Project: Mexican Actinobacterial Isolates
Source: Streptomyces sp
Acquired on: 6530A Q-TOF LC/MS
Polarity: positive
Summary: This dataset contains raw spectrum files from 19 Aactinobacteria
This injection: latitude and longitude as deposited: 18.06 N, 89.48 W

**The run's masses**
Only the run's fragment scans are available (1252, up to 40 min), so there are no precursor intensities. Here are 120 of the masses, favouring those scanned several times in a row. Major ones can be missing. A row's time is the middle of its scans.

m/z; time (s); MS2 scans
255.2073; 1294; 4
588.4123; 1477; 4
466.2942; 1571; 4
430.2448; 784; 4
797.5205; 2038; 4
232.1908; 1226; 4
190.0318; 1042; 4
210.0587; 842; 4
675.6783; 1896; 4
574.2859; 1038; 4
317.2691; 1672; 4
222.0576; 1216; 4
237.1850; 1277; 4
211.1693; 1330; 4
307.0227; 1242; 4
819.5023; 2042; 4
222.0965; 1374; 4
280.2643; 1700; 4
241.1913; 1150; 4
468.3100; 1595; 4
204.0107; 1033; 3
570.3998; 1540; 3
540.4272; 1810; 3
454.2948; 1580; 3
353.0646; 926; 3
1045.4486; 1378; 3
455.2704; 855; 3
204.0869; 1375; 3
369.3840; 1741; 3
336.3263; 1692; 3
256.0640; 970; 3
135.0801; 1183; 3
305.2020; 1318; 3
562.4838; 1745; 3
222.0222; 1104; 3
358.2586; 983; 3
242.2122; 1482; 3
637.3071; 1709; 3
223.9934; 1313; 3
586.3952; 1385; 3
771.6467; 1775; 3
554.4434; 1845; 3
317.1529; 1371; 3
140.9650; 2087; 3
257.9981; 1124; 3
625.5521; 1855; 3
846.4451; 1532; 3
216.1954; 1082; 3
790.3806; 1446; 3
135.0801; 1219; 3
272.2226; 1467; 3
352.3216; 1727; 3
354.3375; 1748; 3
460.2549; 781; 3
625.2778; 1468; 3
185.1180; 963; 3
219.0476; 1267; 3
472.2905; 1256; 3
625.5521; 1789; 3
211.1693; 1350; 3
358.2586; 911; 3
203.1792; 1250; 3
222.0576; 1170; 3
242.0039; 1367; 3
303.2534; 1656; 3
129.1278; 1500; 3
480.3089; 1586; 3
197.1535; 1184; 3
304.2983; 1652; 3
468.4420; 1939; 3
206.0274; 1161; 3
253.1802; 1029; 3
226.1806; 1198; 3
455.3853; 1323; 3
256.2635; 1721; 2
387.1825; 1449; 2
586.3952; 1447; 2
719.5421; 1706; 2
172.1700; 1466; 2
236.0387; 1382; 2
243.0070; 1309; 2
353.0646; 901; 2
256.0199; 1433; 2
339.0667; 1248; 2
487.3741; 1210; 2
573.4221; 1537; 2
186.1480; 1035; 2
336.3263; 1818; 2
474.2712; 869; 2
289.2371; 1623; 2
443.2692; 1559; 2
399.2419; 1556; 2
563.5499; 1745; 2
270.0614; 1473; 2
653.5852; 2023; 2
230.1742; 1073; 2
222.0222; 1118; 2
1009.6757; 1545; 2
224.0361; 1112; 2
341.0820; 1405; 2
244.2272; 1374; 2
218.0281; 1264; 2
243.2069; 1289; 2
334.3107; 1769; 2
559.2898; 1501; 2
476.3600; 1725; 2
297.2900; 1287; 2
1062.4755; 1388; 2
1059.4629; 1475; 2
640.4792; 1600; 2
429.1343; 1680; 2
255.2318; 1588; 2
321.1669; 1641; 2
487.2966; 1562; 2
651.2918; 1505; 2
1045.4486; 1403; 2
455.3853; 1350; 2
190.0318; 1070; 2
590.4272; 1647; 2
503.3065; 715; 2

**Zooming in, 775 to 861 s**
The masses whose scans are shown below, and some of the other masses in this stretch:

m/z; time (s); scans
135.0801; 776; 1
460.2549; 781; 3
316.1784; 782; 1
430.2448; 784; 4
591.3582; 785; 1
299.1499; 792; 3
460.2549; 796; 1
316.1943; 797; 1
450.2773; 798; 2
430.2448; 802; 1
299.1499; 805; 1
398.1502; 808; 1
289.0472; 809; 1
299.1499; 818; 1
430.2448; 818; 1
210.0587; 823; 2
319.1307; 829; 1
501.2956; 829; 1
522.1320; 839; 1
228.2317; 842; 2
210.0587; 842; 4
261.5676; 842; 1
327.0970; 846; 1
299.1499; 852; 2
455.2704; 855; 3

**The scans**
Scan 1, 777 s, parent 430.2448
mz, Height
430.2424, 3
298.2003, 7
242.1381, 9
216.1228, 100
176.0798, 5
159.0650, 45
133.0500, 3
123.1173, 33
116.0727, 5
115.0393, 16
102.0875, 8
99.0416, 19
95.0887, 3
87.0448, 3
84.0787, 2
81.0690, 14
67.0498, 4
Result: [M+H]+ of C21H35NO8, probably COC(=O)CCC(=O)OCCN1C(C)(C)CC(OC(=O)CCC(=O)OC)CC1(C)C. Estimated probability 0.77. Class: Carboxylic acids and derivatives.
Peaks:
  81.0690: C6H9+
  115.0393: C5H7O3+
  123.1173: C9H15+
  159.0650: C7H11O4+
  216.1228: C10H18NO4+
  242.1381: C12H20NO4+ (loss of C9H16O4)
  298.2003: C16H28NO4+ (loss of C5H8O4)
  430.2424: precursor
Ranked candidates for C21H35NO8 [M+H]+:
  COC(=O)CCC(=O)OCCN1C(C)(C)CC(OC(=O)CCC(=O)OC)CC1(C)C, p=0.77
  something else, p=0.23

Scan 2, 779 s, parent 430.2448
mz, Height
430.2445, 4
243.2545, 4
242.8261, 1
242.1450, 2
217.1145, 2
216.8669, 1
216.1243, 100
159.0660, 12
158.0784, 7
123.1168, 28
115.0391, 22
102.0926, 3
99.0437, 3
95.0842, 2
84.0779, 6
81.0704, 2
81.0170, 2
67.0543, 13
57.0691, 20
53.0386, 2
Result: [M+H]+ of C21H35NO8, probably COC(=O)CCC(=O)OCCN1C(C)(C)CC(OC(=O)CCC(=O)OC)CC1(C)C. Estimated probability 0.75.
Peaks:
  57.0691: C4H9+
  67.0543: C5H7+
  115.0391: C5H7O3+
  123.1168: C9H15+
  159.0660: C7H11O4+
  216.1243: C10H18NO4+
  430.2445: precursor
Ranked candidates for C21H35NO8 [M+H]+:
  COC(=O)CCC(=O)OCCN1C(C)(C)CC(OC(=O)CCC(=O)OC)CC1(C)C, p=0.75
  something else, p=0.25

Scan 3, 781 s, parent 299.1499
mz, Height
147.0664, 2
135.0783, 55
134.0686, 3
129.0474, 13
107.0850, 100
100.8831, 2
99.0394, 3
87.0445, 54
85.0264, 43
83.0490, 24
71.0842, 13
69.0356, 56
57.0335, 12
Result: Best ion formula, uncertain: C15H23O6+. Estimated probability 0.85.
Peaks:
  57.0335: C3H5O+
  71.0842: C5H11+
  83.0490: C5H7O+
  85.0264: C4H5O2+
  87.0445: C4H7O2+
  107.0850: C8H11+ (loss of C7H12O6)
  135.0783: C9H11O+ (loss of C6H12O5)

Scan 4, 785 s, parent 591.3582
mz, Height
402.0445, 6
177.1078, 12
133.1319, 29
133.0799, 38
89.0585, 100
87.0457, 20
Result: [M+H]+ of C26H54O14; a weak lead is HO-PEG13-OH, OCCOCCOCCOCCOCCOCCOCCOCCOCCOCCOCCOCCOCCO or something close to it. Estimated probability 0.50.
Peaks:
  87.0457: C4H7O2+
  89.0585: C4H9O2+
Ranked candidates for C26H54O14 [M+H]+:
  HO-PEG13-OH, OCCOCCOCCOCCOCCOCCOCCOCCOCCOCCOCCOCCOCCO, p=0.49
  something else, p=0.51

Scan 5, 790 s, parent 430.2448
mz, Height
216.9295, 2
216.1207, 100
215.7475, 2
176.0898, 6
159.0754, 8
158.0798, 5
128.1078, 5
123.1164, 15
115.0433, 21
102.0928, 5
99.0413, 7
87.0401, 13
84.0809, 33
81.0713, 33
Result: [M+H]+ of C21H35NO8; best candidate, uncertain: COC(=O)CCC(=O)OCCN1C(C)(C)CC(OC(=O)CCC(=O)OC)CC1(C)C. A better scan would help confirm this. Estimated probability 0.65.
Peaks:
  81.0713: C6H9+
  84.0809: C5H10N+
  102.0928: C5H12NO+
  123.1164: C9H15+
  128.1078: C7H14NO+
  158.0798: C7H12NO3+
  176.0898: C7H14NO4+
  216.1207: C10H18NO4+
Ranked candidates for C21H35NO8 [M+H]+:
  COC(=O)CCC(=O)OCCN1C(C)(C)CC(OC(=O)CCC(=O)OC)CC1(C)C, p=0.65
  something else, p=0.35

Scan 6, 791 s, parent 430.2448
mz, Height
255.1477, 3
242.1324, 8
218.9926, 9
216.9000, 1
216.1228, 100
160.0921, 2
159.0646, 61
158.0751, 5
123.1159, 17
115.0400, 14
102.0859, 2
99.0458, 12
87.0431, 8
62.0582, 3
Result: [M+H]+ of C21H35NO8; best candidate, uncertain: COC(=O)CCC(=O)OCCN1C(C)(C)CC(OC(=O)CCC(=O)OC)CC1(C)C. A better scan would help confirm this. Estimated probability 0.61.
Peaks:
  87.0431: C4H7O2+
  115.0400: C5H7O3+
  123.1159: C9H15+
  159.0646: C7H11O4+
  216.1228: C10H18NO4+
Ranked candidates for C21H35NO8 [M+H]+:
  COC(=O)CCC(=O)OCCN1C(C)(C)CC(OC(=O)CCC(=O)OC)CC1(C)C, p=0.61
  something else, p=0.39

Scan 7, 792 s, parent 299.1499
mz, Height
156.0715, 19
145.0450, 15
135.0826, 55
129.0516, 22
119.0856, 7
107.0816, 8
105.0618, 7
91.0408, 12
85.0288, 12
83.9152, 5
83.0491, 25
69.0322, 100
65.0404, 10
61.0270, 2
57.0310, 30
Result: The ion is C15H23O6+. A better scan would help confirm this. Much of the strong signal is not assigned to this ion.

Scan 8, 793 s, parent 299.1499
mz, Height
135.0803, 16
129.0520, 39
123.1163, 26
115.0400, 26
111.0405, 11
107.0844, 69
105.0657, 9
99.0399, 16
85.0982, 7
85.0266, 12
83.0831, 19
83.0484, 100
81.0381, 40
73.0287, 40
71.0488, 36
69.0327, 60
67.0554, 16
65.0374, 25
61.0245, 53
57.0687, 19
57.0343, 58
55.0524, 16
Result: C15H23O6+; most likely C15H22O6 as [M+H]+. No structure assigned. Estimated probability 0.81.
Peaks:
  55.0524: C4H7+
  57.0343: C3H5O+
  57.0687: C4H9+
  65.0374: C5H5+
  67.0554: C5H7+
  69.0327: C4H5O+
  71.0488: C4H7O+
  73.0287: C3H5O2+
  83.0484: C5H7O+
  85.0266: C4H5O2+
  107.0844: C8H11+ (loss of C7H12O6)
  115.0400: C5H7O3+ (loss of C10H16O3)
  123.1163: C9H15+ (loss of C6H8O6)
  135.0803: C9H11O+ (loss of C6H12O5)

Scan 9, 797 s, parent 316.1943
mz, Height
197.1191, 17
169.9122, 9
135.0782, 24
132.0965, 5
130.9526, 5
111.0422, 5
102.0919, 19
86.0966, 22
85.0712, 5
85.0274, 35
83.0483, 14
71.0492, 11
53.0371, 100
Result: Candidate ion formulas, none certain: C16H30NO3S+ 0.61; C19H26NO3+ 0.15. If right, neutral C16H29NO3S, [M+H]+. If C16H30NO3S+: fragments: 197.1191 C11H17O3+, 111.0422 C6H7O2+, 102.0919 C5H12NO+, 86.0966 C5H12N+, 85.0274 C4H5O2+, 83.0483 C5H7O+, 71.0492 C4H7O+, 53.0371 C4H5+.

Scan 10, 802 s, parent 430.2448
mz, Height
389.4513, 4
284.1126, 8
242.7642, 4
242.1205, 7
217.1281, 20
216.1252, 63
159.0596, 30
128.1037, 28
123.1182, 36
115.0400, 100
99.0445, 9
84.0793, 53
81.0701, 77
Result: [M+H]+ of C21H35NO8, probably COC(=O)CCC(=O)OCCN1C(C)(C)CC(OC(=O)CCC(=O)OC)CC1(C)C. Estimated probability 0.71.
Peaks:
  81.0701: C6H9+
  84.0793: C5H10N+ tetrahydropyridinium (piperidine type)
  99.0445: C5H7O2+
  115.0400: C5H7O3+
  123.1182: C9H15+
  216.1252: C10H18NO4+
  242.1205: C8H20NO7+ (loss of C13H16O)
  284.1126: C13H18NO6+ (loss of C8H18O2)
Ranked candidates for C21H35NO8 [M+H]+:
  COC(=O)CCC(=O)OCCN1C(C)(C)CC(OC(=O)CCC(=O)OC)CC1(C)C, p=0.71
  something else, p=0.29

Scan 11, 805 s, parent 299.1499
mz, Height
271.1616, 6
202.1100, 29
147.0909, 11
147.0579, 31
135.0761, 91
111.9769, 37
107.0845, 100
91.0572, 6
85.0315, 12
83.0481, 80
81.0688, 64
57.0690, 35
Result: C15H23O6+; most likely C15H22O6 as [M+H]+. No structure assigned. A better scan would help confirm this. Estimated probability 0.83.
Peaks:
  57.0690: C4H9+
  81.0688: C6H9+
  83.0481: C5H7O+
  107.0845: C8H11+ (loss of C7H12O6)
Ranked candidates for C15H22O6 [M+H]+:
  Cc1ccc(C2OC(CO)C(O)C(C(O)CO)O2)cc1C, p=0.15
  Cc1ccc(C2OCC(O)C(C(O)C(O)CO)O2)cc1C, p=0.03
  something else, p=0.82

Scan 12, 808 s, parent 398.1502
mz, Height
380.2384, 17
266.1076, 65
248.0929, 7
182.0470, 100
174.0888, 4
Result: C16H24N5O5S+; most likely C16H23N5O5S as [M+H]+. No structure assigned. Estimated probability 0.82.
Peaks:
  266.1076: C11H16N5OS+ (loss of C5H8O4)
Ranked candidates for C16H23N5O5S [M+H]+:
  2-Methylthioribosyl-trans-zeatin, CSc1nc(NCC=C(C)CO)c2ncn(C3OC(CO)C(O)C3O)c2n1, p=0.44
  CSc1nc(NC(O)C=C(C)C)c2ncn(C3OC(CO)C(O)C3O)c2n1, p=0.04
  C=C(C)CC(O)Nc1nc(SC)nc2c1ncn2C1OC(CO)C(O)C1O, p=0.03
  CSc1nc(NCC=C(C)CO)c2c(ncn2C2OC(CO)C(O)C2O)n1 (in silico), p=0.03
  something else, p=0.46

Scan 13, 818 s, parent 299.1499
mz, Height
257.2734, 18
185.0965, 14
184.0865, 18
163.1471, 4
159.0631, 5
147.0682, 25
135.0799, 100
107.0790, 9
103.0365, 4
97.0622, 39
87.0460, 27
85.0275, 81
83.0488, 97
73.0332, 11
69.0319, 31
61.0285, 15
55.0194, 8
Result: Best ion formula, uncertain: C15H23O6+. A better scan would help confirm this. Estimated probability 0.74.
Peaks:
  55.0194: C3H3O+
  61.0285: C2H5O2+
  69.0319: C4H5O+
  83.0488: C5H7O+
  85.0275: C4H5O2+
  135.0799: C9H11O+ (loss of C6H12O5)
  159.0631: C7H11O4+ (loss of C8H12O2)
  185.0965: C13H13O+

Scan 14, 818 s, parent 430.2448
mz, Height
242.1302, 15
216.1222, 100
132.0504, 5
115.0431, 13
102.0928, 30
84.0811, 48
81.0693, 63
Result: [M+H]+ of C21H35NO8, probably COC(=O)CCC(=O)OCCN1C(C)(C)CC(OC(=O)CCC(=O)OC)CC1(C)C. A better scan would help confirm this. Estimated probability 0.72.
Peaks:
  81.0693: C6H9+
  84.0811: C5H10N+ tetrahydropyridinium (piperidine type)
  102.0928: C5H12NO+
  216.1222: C10H18NO4+
Ranked candidates for C21H35NO8 [M+H]+:
  COC(=O)CCC(=O)OCCN1C(C)(C)CC(OC(=O)CCC(=O)OC)CC1(C)C, p=0.72
  something else, p=0.28

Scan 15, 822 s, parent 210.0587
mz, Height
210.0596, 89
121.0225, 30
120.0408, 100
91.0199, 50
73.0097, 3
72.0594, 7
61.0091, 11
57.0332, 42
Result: The ion is C10H12NO2S+.

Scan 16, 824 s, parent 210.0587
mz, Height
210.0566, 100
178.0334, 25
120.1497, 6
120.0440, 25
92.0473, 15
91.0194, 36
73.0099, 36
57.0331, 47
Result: [M+H]+ of C10H11NO2S; a weak lead is Aerugine, OCC1CSC(c2ccccc2O)=N1 or something close to it. Estimated probability 0.51. Class: Phenols.
Peaks:
  57.0331: C3H5O+ (loss of C7H7NOS)
  73.0099: C3H5S+ (loss of C7H7NO2)
  120.0440: C7H6NO+ (loss of C3H6OS)
  178.0334: C9H8NOS+ (loss of CH4O)
  210.0566: precursor
Ranked candidates for C10H11NO2S [M+H]+:
  Aerugine, OCC1CSC(c2ccccc2O)=N1, p=0.44
  something else, p=0.56

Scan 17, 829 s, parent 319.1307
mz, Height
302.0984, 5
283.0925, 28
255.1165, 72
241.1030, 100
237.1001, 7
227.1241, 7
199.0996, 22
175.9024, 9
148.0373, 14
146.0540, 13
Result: Best ion formula, uncertain: C16H19N2O5+. A better scan would help confirm this. Much of the strong signal is not assigned to this ion.

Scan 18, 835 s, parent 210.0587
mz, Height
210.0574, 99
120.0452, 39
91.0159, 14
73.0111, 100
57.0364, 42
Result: C10H12NO2S+; most likely C10H11NO2S as [M+H]+. No structure assigned. Estimated probability 0.92. Class: Phenols. A better scan would help confirm this.
Peaks:
  73.0111: C3H5S+ (loss of C7H7NO2)
  120.0452: C7H6NO+ (loss of C3H6OS)
  210.0574: precursor
Ranked candidates for C10H11NO2S [M+H]+:
  Aerugine, OCC1CSC(c2ccccc2O)=N1, p=0.41
  something else, p=0.59

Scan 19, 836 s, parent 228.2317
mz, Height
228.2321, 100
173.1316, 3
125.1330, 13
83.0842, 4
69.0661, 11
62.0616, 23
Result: C14H30NO+; most likely C14H29NO as [M+H]+. No structure assigned. Estimated probability 0.80.
Peaks:
  62.0616: C2H8NO+ (loss of C12H22)
  83.0842: C6H11+ (loss of C8H19NO)
  125.1330: C9H17+ (loss of C5H13NO)
  228.2321: precursor

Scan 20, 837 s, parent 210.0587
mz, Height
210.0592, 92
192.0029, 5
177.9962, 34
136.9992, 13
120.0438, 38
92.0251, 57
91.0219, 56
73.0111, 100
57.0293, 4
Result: C10H12NO2S+; most likely C10H11NO2S as [M+H]+. No structure assigned. Estimated probability 0.94. Class: Phenols.
Peaks:
  73.0111: C3H5S+ (loss of C7H7NO2)
  91.0219: C3H7OS+ (loss of C7H5NO)
  120.0438: C7H6NO+ (loss of C3H6OS)
  210.0592: precursor
Ranked candidates for C10H11NO2S [M+H]+:
  Aerugine, OCC1CSC(c2ccccc2O)=N1, p=0.43
  something else, p=0.57

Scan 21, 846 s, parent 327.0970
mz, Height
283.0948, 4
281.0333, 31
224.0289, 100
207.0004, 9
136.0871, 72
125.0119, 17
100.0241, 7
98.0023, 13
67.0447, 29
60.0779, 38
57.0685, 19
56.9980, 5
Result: Fragments with one fitting formula: 57.0685 C4H9+, 56.9980 C2HO2+.

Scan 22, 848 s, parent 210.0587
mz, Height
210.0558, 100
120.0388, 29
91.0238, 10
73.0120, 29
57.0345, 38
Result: The ion is C10H12NO2S+. Estimated probability 0.98. Class: Phenols. A better scan would help confirm this.
Peaks:
  57.0345: C3H5O+ (loss of C7H7NOS)
  73.0120: C3H5S+ (loss of C7H7NO2)
  210.0558: precursor

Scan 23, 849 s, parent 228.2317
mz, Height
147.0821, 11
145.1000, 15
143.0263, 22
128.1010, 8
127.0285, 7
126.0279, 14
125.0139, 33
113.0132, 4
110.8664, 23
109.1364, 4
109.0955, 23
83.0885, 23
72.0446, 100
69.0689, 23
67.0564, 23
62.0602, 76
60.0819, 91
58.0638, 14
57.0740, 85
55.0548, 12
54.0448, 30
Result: Fragments with one fitting formula: 72.0446 C3H6NO+, 69.0689 C5H9+, 62.0602 C2H8NO+, 60.0819 C3H10N+, 58.0638 C3H8N+, 55.0548 C4H7+.

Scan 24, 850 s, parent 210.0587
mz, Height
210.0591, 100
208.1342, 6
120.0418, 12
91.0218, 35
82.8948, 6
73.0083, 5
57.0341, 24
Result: The ion is C10H12NO2S+. Estimated probability 1.00. Class: Phenols.
Peaks:
  57.0341: C3H5O+ (loss of C7H7NOS)
  91.0218: C3H7OS+ (loss of C7H5NO)
  210.0591: precursor

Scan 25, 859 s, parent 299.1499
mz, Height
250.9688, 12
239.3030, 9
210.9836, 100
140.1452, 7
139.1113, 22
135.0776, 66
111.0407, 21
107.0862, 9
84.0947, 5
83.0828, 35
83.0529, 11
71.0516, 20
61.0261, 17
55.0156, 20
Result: Best ion formula, uncertain: C15H23O6+. A better scan would help confirm this. Much of the strong signal is not assigned to this ion.

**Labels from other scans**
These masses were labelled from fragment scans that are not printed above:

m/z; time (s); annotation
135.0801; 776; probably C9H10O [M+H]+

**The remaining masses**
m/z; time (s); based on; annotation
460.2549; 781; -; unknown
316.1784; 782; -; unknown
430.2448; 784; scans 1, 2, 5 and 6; likely COC(=O)CCC(=O)OCCN1C(C)(C)CC(OC(=O)CCC(=O)OC)CC1(C)C, C21H35NO8 [M+H]+, usually a lab contaminant
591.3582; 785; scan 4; tentatively HO-PEG13-OH or an isomer, C26H54O14 [M+H]+, usually a lab contaminant
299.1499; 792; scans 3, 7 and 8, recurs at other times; probably C15H22O6 [M+H]+ (perhaps background, or a peak's tail)
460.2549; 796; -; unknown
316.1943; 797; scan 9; unknown
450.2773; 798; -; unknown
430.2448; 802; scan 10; likely COC(=O)CCC(=O)OCCN1C(C)(C)CC(OC(=O)CCC(=O)OC)CC1(C)C, C21H35NO8 [M+H]+, usually a lab contaminant
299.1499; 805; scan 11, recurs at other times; probably C15H22O6 [M+H]+ (perhaps background, or a peak's tail)
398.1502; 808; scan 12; probably C16H23N5O5S [M+H]+
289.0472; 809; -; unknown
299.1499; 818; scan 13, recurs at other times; tentatively C15H23O6+ (perhaps background, or a peak's tail)
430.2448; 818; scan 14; likely COC(=O)CCC(=O)OCCN1C(C)(C)CC(OC(=O)CCC(=O)OC)CC1(C)C, C21H35NO8 [M+H]+, usually a lab contaminant
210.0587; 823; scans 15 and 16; tentatively Aerugine or an isomer, C10H11NO2S [M+H]+
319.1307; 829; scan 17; tentatively C16H19N2O5+ (the spectrum may be mixed)
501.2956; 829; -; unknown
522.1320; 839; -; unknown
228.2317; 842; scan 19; probably C14H29NO [M+H]+
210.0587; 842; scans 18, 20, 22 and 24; probably C10H11NO2S [M+H]+
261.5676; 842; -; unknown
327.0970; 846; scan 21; unknown
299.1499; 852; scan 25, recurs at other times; tentatively C15H23O6+ (the spectrum may be mixed) (perhaps background, or a peak's tail)
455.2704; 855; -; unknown